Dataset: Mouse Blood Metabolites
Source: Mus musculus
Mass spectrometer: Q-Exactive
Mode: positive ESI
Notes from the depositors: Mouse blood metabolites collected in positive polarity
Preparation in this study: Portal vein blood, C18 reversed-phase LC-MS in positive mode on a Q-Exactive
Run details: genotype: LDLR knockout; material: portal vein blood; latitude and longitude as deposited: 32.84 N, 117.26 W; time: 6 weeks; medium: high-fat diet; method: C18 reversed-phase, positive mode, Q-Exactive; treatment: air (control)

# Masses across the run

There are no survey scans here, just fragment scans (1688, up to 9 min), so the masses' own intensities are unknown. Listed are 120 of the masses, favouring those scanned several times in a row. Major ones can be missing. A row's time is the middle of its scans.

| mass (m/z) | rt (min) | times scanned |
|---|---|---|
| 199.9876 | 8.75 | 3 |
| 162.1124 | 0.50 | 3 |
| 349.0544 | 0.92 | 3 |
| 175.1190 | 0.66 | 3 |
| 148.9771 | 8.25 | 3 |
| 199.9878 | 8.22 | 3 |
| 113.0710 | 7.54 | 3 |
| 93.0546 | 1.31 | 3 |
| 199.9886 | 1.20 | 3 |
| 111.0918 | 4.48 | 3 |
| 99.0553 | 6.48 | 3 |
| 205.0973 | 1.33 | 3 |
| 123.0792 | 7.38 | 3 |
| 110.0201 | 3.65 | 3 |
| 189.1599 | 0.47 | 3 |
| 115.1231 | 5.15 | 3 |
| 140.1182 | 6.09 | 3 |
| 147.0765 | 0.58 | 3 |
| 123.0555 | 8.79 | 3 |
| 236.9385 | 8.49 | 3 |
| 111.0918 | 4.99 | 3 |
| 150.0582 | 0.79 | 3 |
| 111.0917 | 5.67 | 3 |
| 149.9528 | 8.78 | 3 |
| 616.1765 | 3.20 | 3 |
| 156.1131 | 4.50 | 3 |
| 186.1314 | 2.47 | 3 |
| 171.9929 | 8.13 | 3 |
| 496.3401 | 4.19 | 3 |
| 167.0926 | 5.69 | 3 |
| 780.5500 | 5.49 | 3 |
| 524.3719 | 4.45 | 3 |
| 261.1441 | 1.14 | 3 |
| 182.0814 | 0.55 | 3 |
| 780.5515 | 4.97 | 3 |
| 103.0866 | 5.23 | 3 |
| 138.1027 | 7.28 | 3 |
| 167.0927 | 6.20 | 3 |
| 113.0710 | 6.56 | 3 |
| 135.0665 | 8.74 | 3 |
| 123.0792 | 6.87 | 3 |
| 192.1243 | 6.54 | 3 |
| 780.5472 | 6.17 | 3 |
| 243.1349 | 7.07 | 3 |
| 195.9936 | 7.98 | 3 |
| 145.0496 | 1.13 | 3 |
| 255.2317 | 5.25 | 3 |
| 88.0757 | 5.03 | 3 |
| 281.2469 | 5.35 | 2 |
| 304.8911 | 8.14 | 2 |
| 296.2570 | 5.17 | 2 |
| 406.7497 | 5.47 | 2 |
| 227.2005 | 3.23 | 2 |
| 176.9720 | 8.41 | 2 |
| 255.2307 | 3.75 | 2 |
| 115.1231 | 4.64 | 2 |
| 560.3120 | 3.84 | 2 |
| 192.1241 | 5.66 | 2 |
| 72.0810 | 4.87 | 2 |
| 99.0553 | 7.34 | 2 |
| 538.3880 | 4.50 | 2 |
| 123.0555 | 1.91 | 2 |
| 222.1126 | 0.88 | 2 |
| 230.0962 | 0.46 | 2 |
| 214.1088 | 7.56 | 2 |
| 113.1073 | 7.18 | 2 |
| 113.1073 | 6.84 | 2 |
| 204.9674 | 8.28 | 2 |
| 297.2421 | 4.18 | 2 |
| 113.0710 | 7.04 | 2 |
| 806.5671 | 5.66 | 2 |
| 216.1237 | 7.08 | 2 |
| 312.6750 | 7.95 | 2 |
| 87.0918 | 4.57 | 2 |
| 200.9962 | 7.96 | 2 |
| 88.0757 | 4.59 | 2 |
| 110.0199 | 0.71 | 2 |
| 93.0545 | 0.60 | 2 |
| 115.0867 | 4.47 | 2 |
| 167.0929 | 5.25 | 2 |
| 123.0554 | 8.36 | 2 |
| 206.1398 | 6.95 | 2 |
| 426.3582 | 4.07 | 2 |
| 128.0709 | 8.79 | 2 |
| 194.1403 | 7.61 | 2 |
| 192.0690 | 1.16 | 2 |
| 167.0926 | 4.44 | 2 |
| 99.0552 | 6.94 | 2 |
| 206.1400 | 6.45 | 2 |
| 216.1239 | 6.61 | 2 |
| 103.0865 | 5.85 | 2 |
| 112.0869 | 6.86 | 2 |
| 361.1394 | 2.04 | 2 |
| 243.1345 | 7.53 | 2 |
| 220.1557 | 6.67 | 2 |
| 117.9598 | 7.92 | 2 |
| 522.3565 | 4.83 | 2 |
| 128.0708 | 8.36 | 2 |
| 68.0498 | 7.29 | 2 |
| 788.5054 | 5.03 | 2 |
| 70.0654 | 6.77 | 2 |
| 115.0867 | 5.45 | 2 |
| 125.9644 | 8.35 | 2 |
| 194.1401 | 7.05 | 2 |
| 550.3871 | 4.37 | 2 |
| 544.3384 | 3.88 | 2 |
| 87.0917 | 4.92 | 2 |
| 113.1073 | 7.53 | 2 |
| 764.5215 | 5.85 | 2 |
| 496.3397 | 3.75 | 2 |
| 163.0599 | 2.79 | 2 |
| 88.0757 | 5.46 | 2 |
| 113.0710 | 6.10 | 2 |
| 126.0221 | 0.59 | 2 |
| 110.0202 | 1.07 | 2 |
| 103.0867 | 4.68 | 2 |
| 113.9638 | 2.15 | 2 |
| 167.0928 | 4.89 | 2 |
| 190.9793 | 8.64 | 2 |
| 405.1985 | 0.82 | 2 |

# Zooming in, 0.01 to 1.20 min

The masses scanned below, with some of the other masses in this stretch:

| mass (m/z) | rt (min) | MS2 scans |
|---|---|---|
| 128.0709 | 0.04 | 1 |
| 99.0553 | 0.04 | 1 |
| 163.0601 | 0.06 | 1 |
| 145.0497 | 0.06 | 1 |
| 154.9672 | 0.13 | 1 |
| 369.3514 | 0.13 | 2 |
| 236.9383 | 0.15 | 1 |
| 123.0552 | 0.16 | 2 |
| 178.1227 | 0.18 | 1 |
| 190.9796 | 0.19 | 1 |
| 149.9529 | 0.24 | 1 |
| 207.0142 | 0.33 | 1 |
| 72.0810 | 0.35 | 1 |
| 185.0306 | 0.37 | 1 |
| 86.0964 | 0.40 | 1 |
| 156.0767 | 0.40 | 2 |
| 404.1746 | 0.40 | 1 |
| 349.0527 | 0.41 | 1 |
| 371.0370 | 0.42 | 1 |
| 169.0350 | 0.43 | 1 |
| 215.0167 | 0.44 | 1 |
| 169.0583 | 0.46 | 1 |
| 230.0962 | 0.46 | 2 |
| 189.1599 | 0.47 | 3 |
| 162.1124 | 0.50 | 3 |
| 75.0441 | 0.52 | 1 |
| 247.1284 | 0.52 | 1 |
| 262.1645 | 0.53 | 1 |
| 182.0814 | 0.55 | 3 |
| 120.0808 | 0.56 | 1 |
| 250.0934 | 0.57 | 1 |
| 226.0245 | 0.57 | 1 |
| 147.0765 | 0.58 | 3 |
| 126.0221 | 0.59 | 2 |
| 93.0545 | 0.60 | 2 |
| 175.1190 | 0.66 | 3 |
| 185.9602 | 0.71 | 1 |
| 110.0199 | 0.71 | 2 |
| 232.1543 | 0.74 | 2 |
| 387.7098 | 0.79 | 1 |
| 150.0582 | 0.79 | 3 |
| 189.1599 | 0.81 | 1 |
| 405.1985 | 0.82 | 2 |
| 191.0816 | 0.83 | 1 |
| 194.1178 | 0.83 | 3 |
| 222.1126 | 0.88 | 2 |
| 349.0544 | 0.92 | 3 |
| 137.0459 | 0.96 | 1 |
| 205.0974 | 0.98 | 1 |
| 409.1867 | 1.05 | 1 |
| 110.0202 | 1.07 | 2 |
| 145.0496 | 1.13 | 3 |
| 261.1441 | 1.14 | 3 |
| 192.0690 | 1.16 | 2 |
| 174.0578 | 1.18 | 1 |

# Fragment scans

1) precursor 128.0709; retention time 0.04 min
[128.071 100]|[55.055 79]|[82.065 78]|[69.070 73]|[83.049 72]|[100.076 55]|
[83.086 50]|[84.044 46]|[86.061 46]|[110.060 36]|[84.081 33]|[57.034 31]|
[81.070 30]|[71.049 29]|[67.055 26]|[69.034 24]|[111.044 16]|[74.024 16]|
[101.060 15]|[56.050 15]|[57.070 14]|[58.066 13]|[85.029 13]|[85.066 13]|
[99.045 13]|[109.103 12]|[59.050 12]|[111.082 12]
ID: Tentative composition C6H10NO2+.
Fragment ions: 55.055: C4H7+ loss of C2H3NO2; 56.050: C3H6N+ loss of C3H4O2; 57.034: C3H5O+ loss of C3H5NO; 57.070: C4H9+ loss of C2HNO2; 58.066: C3H8N+ loss of C3H2O2; 59.050: C3H7O+ loss of C3H3NO; 67.055: C5H7+ loss of CH3NO2; 69.034: C4H5O+ loss of C2H5NO; 69.070: C5H9+ loss of CHNO2; 71.049: C4H7O+ loss of C2H3NO; 74.024: C2H4NO2+ loss of C4H6; 82.065: C5H8N+ loss of CH2O2; 83.049: C5H7O+ loss of CH3NO; 84.044: C4H6NO+ loss of C2H4O; 84.081: C5H10N+ loss of CO2; 85.029: C4H5O2+ loss of C2H5N; 85.066: C5H9O+ loss of HNCO; 86.061: C4H8NO+ loss of C2H2O; 100.076: C5H10NO+ loss of CO; 101.060: C5H9O2+ loss of HCN; 110.060: C6H8NO+ loss of H2O; 111.044: C6H7O2+ loss of NH3; 128.071: C6H10NO2+ (precursor)

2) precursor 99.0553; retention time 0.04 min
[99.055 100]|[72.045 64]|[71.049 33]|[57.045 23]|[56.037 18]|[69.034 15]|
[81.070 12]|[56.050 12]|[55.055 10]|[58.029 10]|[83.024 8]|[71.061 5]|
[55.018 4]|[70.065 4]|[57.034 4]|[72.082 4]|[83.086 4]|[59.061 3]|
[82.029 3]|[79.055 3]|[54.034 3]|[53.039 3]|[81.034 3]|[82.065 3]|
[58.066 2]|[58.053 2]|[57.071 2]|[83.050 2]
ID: Ion C4H7N2O+, likely [M+H]+ of C4H6N2O; structure open.
Fragment ions: 54.034: C3H4N+ loss of CH3NO; 55.018: C3H3O+ loss of CH4N2; 56.050: C3H6N+ loss of HNCO; 57.034: C3H5O+ loss of CH2N2; 57.045: C2H5N2+ loss of C2H2O; 58.029: C2H4NO+ loss of C2H3N; 71.061: C3H7N2+ loss of CO; 72.045: C3H6NO+ loss of HCN; 82.029: C4H4NO+ loss of NH3; 83.024: C3H3N2O+ loss of CH4; 99.055: C4H7N2O+ (precursor)

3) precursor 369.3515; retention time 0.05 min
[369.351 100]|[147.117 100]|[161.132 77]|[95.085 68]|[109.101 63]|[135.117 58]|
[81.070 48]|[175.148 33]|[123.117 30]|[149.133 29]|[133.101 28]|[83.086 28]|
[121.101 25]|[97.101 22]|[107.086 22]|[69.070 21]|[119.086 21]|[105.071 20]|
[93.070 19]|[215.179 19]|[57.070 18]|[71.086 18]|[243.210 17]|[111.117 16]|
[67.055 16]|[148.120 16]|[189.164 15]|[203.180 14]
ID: The ion is C27H45+. Likely class: Steroids and steroid derivatives.
Fragment ions: 57.070: C4H9+; 67.055: C5H7+; 69.070: C5H9+; 71.086: C5H11+; 81.070: C6H9+; 83.086: C6H11+; 93.070: C7H9+; 95.085: C7H11+; 97.101: C7H13+; 107.086: C8H11+; 109.101: C8H13+; 111.117: C8H15+; 119.086: C9H11+; 121.101: C9H13+; 123.117: C9H15+; 133.101: C10H13+; 135.117: C10H15+; 147.117: C11H15+; 149.133: C11H17+; 161.132: C12H17+; 175.148: C13H19+; 189.164: C14H21+; 203.180: C15H23+; 215.179: C16H23+; 243.210: C18H27+; 369.351: C27H45+ (precursor)

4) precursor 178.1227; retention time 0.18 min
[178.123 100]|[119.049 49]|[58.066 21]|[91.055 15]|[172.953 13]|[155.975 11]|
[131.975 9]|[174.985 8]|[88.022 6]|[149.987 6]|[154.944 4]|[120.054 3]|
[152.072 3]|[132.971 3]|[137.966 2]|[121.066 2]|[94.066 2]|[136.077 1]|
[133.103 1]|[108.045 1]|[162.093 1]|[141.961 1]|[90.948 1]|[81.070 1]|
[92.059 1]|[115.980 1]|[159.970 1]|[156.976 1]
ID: The ion is C11H16NO+.
Fragment ions: 58.066: C3H8N+; 91.055: C7H7+ loss of C4H9NO; 119.049: C8H7O+ loss of C3H9N; 178.123: C11H16NO+ (precursor)

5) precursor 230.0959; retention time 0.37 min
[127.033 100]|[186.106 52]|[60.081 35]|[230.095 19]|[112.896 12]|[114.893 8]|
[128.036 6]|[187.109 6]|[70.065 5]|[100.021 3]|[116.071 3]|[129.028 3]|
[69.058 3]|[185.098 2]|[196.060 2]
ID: [M+H]+, C9H15N3O2S, C[N+](C)(C)C(Cc1c[nH]c(=S)[nH]1)C(=O)[O-], Ergothioneine [level 2].
Fragment ions: 60.081: C3H10N+ protonated trimethylamine; 100.021: C4H6NS+; 127.033: C5H7N2S+; 186.106: C8H16N3S+ loss of CO2; 230.095: C9H16N3O2S+ (precursor)

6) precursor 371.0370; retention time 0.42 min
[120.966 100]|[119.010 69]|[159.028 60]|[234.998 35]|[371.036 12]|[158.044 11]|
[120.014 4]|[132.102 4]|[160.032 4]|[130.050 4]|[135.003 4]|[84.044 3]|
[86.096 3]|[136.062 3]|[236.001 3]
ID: [M+Na]+ of Inosine-5'-monophosphate (C10H13N4O8P); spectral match. O=P(O)(O)OCC1OC(n2cnc3c(O)ncnc32)C(O)C1O. Compound class: Nucleosides, nucleotides, and analogues > Purine nucleotides.
Fragment ions: 119.010: C5H4NaO2+; 159.028: C5H4N4NaO+; 371.036: C10H13N4NaO8P+ (precursor)

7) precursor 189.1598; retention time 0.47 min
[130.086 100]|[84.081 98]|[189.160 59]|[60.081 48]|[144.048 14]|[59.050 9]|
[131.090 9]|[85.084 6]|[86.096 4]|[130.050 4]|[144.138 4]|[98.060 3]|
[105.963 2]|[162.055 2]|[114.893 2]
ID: C9H20N2O2, seen as [M+H]+. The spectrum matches Nepsilon,nepsilon,nepsilon-trimethyllysine, [O-]C(=O)C(N)CCCC[N+](C)(C)C (MSI level 2).
Fragment ions: 60.081: C3H10N+ protonated trimethylamine; 84.081: C5H10N+; 86.096: C5H12N+; 130.086: C6H12NO2+ loss of C3H9N; 144.138: C8H18NO+ loss of CH3NO; 189.160: C9H21N2O2+ (precursor)

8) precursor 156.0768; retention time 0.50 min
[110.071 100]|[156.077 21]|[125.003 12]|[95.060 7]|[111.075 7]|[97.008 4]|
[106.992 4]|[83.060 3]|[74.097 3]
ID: Formula C6H9N3O2, ion [M+H]+. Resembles histidine (NC(Cc1cnc[nH]1)C(=O)O) but not peak for peak; possibly an isomer.
Fragment ions: 83.060: C4H7N2+ loss of C2H3NO2; 95.060: C5H7N2+ loss of CH3NO2; 110.071: C5H8N3+ loss of CH2O2; 156.077: C6H10N3O2+ (precursor)

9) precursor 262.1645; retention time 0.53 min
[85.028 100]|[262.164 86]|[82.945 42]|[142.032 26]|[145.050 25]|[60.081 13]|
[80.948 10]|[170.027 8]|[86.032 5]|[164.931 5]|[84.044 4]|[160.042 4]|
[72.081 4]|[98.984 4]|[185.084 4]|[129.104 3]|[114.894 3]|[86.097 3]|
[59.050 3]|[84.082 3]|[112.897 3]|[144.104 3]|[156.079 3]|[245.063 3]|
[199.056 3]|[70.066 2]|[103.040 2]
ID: [M+H]+ of CAR 5:0;O, C12H23NO5 (rule-based lipid annotation).
Fragment ions: 60.081: C3H10N+; 72.081: C4H10N+; 84.044: C4H6NO+; 85.028: C4H5O2+; 145.050: C6H9O4+; 262.164: C12H24NO5+ (precursor)

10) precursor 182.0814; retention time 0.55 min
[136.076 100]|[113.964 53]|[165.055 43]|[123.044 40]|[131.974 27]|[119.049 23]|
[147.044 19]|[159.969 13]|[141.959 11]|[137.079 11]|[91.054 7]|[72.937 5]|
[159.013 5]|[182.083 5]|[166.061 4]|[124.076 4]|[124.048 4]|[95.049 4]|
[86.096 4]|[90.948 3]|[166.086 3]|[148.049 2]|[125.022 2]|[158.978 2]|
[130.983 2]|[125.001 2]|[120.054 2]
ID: C9H11NO3, seen as [M+H]+; assigned to Tyrosine, NC(Cc1ccc(O)cc1)C(=O)O. Likely class: Carboxylic acids and derivatives.
Candidates for C9H11NO3 [M+H]+, with the chance of each: Tyrosine, NC(Cc1ccc(O)cc1)C(=O)O: 0.93; something else: 0.07
Fragment ions: 91.054: C7H7+ benzyl/tropylium; 119.049: C8H7O+ loss of CH5NO2; 123.044: C7H7O2+ loss of C2H5NO; 124.076: C7H10NO+ loss of C2H2O2; 136.076: C8H10NO+ tyrosine immonium; 147.044: C9H7O2+ loss of H2O + NH3; 165.055: C9H9O3+ loss of NH3

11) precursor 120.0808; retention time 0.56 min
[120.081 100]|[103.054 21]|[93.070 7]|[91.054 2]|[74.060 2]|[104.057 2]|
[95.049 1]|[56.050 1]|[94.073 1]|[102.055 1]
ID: The ion is C8H10N+.
Fragment ions: 91.054: C7H7+ loss of CH3N; 93.070: C7H9+ loss of HCN; 103.054: C8H7+ loss of NH3; 120.081: C8H10N+ (precursor)

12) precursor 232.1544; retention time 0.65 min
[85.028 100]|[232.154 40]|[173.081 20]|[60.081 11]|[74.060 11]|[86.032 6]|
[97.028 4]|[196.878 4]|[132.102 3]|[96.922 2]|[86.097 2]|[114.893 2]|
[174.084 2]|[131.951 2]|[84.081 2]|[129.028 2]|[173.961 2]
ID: CAR 4:0, C11H21NO4, [M+H]+ (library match). The spectrum gives chain length, not branching or attachment site.
Fragment ions: 60.081: C3H10N+; 85.028: C4H5O2+; 173.081: C8H13O4+ loss of C3H9N; 232.154: C11H22NO4+ (precursor)

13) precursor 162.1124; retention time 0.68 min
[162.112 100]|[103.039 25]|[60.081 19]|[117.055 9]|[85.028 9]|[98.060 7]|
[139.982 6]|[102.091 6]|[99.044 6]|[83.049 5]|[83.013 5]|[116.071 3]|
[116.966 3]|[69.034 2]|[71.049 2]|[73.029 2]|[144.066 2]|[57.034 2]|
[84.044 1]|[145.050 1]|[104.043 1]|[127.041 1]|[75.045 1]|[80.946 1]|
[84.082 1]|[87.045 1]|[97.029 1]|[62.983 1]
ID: The ion is C7H16NO3+.
Fragment ions: 57.034: C3H5O+; 60.081: C3H10N+; 69.034: C4H5O+; 71.049: C4H7O+ loss of C3H9NO2; 73.029: C3H5O2+ loss of C4H11NO; 83.013: C4H3O2+; 83.049: C5H7O+; 84.044: C4H6NO+; 85.028: C4H5O2+; 98.060: C5H8NO+; 99.044: C5H7O2+; 102.091: C5H12NO+ loss of C2H4O2; 103.039: C4H7O3+ loss of C3H9N; 116.071: C5H10NO2+ loss of C2H6O; 117.055: C5H9O3+ loss of C2H7N; 162.112: C7H16NO3+ (precursor)

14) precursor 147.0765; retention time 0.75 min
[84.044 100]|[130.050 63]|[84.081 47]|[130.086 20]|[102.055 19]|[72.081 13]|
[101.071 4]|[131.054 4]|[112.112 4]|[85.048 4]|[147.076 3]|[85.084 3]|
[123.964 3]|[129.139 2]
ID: C5H10N2O3, seen as [M+H]+; assigned to Glutamine, NC(=O)CCC(N)C(=O)O. Likely class: Carboxylic acids and derivatives.
Candidates for C5H10N2O3 [M+H]+, with the chance of each: Glutamine, NC(=O)CCC(N)C(=O)O: 0.92; something else: 0.08
Fragment ions: 72.081: C4H10N+ loss of CHNO3; 84.044: C4H6NO+ loss of CH5NO2; 101.071: C4H9N2O+ loss of CH2O2; 102.055: C4H8NO2+ loss of CH3NO; 130.050: C5H8NO3+ loss of NH3; 147.076: C5H11N2O3+ (precursor)

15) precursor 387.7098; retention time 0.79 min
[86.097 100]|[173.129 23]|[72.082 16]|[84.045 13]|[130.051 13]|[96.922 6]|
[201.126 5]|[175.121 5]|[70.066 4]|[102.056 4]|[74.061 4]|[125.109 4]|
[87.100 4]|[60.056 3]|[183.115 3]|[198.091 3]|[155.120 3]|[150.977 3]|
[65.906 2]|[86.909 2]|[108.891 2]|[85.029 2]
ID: Fragments with one fitting formula: 86.097 C5H12N+, 84.045 C4H6NO+, 72.082 C4H10N+.

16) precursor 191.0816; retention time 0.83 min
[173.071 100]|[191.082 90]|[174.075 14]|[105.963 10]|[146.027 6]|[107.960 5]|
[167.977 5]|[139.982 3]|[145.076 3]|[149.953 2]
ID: Ion C10H11N2O2+, likely [M+H]+ of C10H10N2O2; structure open.
Candidates for C10H10N2O2 [M+H]+, with the chance of each: Procodazole, O=C(O)CCc1nc2ccccc2[nH]1: 0.25; 2-[(1S)-1-hydroxyethyl]-1H-quinazolin-4-one, CC(O)c1nc(O)c2ccccc2n1: 0.03; something else: 0.72
Fragment ions: 173.071: C10H9N2O+ loss of H2O; 191.082: C10H11N2O2+ (precursor)

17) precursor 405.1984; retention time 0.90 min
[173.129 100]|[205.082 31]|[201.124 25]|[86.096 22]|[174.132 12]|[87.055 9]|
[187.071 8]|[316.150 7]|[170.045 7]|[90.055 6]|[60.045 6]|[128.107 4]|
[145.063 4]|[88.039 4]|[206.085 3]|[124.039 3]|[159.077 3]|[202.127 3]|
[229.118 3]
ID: Ion C16H29N4O8+, likely [M+H]+ of C16H28N4O8; structure open. Likely class: Polypeptides.
Candidates for C16H28N4O8 [M+H]+, with the chance of each: CC(C)CC(NC(=O)C(N)CO)C(=O)NC(CC(=O)O)C(=O)NC(C)C(=O)O (in silico): 0.17; something else: 0.83
Fragment ions: 60.045: C2H6NO+; 86.096: C5H12N+; 87.055: C3H7N2O+; 90.055: C3H8NO2+; 170.045: C7H8NO4+; 173.129: C8H17N2O2+; 187.071: C7H11N2O4+; 201.124: C9H17N2O3+; 205.082: C7H13N2O5+; 316.150: C13H22N3O6+ loss of C3H7NO2

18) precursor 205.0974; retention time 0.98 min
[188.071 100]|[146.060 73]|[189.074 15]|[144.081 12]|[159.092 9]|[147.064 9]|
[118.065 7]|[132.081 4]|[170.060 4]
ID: Level 2: Tryptophan | C11H12N2O2 | [M+H]+ | NC(Cc1c[nH]c2ccccc12)C(=O)O The isomer O=C(O)CNCc1c[nH]c2ccccc12 fits about as well.
Fragment ions: 118.065: C8H8N+ loss of C3H5NO2; 132.081: C9H10N+ loss of C2H3NO2; 144.081: C10H10N+ loss of CH3NO2; 146.060: C9H8NO+ loss of C2H5NO; 159.092: C10H11N2+ loss of CH2O2; 170.060: C11H8NO+ loss of H2O + NH3; 188.071: C11H10NO2+ loss of NH3

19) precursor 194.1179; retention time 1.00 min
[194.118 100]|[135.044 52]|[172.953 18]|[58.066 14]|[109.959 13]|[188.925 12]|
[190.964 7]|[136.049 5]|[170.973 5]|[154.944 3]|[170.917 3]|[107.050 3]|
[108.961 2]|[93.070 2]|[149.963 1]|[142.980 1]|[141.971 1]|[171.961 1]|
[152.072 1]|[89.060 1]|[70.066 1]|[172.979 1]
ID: The ion is C11H16NO2+.
Fragment ions: 58.066: C3H8N+; 135.044: C8H7O2+ loss of C3H9N; 194.118: C11H16NO2+ (precursor)

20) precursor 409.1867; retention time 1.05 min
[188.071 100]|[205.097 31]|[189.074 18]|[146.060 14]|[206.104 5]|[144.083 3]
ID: Appears at about the same time as scan 18, and the two masses fit one molecule, C11H12N2O2, as [M+H]+ there and [2M+H]+ here. The ion is then C22H25N4O4+.
Fragment ions: 146.060: C9H8NO+; 188.071: C11H10NO2+; 205.097: C11H13N2O2+

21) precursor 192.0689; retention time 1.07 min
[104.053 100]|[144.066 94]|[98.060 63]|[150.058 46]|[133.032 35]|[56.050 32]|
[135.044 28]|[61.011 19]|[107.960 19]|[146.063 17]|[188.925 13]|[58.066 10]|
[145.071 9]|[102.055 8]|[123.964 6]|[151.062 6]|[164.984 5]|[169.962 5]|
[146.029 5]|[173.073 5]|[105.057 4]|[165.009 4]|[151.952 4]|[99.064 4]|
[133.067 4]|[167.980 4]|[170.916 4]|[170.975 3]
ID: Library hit: N-acetyl-dl-methionine; C7H13NO3S; [M+H]+; CSCCC(NC(C)=O)C(=O)O. The isomer CCCC(=O)NC(CS)C(=O)O fits about as well.
Fragment ions: 56.050: C3H6N+; 61.011: C2H5S+; 98.060: C5H8NO+ loss of C2H6O2S; 102.055: C4H8NO2+ loss of C3H6OS; 104.053: C4H10NS+ loss of C3H4O3; 133.032: C5H9O2S+ loss of C2H5NO; 144.066: C6H10NO3+ loss of CH4S; 146.063: C6H12NOS+ loss of CH2O2; 150.058: C5H12NO2S+ loss of C2H2O

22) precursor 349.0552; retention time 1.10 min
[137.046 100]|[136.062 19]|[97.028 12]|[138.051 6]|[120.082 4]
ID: [M+H]+ of C10H13N4O8P; best candidate, uncertain: Inosine-5'-monophosphate, O=c1nc[nH]c2c1ncn2C1OC(COP(=O)(O)O)C(O)C1O. Likely class: Purine nucleotides.
Candidates for C10H13N4O8P [M+H]+, with the chance of each: Inosine-5'-monophosphate, O=c1nc[nH]c2c1ncn2C1OC(COP(=O)(O)O)C(O)C1O: 0.68; something else: 0.32
Fragment ions: 97.028: C5H5O2+; 137.046: C5H5N4O+

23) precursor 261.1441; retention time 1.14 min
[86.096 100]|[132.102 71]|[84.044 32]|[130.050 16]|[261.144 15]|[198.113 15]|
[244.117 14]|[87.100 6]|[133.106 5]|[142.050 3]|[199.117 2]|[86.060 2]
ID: gamma-Glutamylleucine, C11H20N2O5, [M+H]+, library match (level 2). SMILES CC(C)CC(N=C(O)CCC(N)C(=O)O)C(=O)O Regioisomers cannot be ruled out by MS2.
Fragment ions: 84.044: C4H6NO+; 86.060: C4H8NO+; 86.096: C5H12N+; 130.050: C5H8NO3+; 132.102: C6H14NO2+; 142.050: C6H8NO3+; 198.113: C10H16NO3+ loss of CH5NO2; 244.117: C11H18NO5+ loss of NH3; 261.144: C11H21N2O5+ (precursor)

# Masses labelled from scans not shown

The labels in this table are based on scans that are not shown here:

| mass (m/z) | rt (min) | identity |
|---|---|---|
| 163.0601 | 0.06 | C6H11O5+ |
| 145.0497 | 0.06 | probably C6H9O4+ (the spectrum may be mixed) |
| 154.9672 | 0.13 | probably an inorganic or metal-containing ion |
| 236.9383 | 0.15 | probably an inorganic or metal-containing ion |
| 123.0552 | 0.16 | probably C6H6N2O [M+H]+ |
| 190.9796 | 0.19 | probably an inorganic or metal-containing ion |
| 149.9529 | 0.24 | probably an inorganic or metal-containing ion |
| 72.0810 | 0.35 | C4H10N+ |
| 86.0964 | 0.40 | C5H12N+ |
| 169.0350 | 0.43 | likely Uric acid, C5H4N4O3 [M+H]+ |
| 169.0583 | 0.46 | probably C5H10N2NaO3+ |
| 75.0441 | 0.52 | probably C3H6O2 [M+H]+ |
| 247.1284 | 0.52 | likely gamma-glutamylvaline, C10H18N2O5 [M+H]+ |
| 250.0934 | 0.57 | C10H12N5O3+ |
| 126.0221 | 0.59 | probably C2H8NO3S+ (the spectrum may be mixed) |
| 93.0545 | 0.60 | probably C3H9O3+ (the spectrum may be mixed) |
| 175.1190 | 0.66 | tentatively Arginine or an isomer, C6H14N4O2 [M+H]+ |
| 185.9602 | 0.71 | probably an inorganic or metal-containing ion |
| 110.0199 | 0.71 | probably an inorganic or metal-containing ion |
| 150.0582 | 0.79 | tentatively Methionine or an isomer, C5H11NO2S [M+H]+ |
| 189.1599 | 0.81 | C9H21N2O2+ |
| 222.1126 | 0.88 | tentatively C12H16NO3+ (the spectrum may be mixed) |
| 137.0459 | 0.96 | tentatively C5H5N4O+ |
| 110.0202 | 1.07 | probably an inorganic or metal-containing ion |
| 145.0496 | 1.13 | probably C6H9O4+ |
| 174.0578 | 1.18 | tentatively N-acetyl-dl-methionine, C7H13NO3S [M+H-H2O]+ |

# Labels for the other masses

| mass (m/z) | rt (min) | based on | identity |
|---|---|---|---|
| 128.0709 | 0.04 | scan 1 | tentatively C6H10NO2+ |
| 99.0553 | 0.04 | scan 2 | probably C4H6N2O [M+H]+ |
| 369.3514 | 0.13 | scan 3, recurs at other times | C27H45+ (perhaps background, or a peak's tail) |
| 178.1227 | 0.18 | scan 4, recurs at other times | C11H16NO+ (perhaps background, or a peak's tail) |
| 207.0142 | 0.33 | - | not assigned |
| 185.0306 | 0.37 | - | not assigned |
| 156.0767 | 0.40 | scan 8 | tentatively histidine or an isomer, C6H9N3O2 [M+H]+ |
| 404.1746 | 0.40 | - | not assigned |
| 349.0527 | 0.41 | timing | probably [M+H]+ of the molecule that gives 371.0370 (putatively Inosine-5'-monophosphate) |
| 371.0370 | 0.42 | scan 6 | putatively Inosine-5'-monophosphate, C10H13N4O8P [M+Na]+ |
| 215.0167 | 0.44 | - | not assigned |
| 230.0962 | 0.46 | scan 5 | putatively Ergothioneine, C9H15N3O2S [M+H]+ |
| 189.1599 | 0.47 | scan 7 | putatively Nepsilon,nepsilon,nepsilon-trimethyllysine, C9H20N2O2 [M+H]+ |
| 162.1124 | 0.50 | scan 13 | C7H16NO3+ |
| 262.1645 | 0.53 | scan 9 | CAR 5:0;O, C12H23NO5 [M+H]+ |
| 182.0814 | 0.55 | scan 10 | Tyrosine, C9H11NO3 [M+H]+ |
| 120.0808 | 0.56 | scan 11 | C8H10N+ |
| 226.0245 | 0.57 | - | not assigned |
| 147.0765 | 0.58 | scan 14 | Glutamine, C5H10N2O3 [M+H]+ |
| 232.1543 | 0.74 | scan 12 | putatively CAR 4:0, C11H21NO4 [M+H]+ |
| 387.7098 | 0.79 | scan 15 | not assigned |
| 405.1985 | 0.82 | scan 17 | probably C16H28N4O8 [M+H]+ |
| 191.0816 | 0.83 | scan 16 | probably C10H10N2O2 [M+H]+ |
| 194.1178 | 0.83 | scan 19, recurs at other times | C11H16NO2+ (perhaps background, or a peak's tail) |
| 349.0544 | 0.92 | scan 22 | tentatively Inosine-5'-monophosphate, C10H13N4O8P [M+H]+ |
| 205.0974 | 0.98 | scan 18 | putatively Tryptophan or an isomer, C11H12N2O2 [M+H]+ |
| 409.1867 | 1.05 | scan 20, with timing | probably [2M+H]+ of the molecule that gives 205.0974 (putatively Tryptophan or an isomer) |
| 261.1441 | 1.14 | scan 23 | putatively gamma-Glutamylleucine or an isomer, C11H20N2O5 [M+H]+ |
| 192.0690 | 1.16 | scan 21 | putatively N-acetyl-dl-methionine or an isomer, C7H13NO3S [M+H]+ |

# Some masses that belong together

- At 0.42 min, 2 masses probably come from one molecule, putatively Inosine-5'-monophosphate (C10H13N4O8P): 371.0370 [M+Na]+ and 349.0527 [M+H]+.
- At 0.98 min, 2 masses probably come from one molecule, putatively Tryptophan or an isomer (C11H12N2O2): 205.0974 [M+H]+ and 409.1867 [2M+H]+.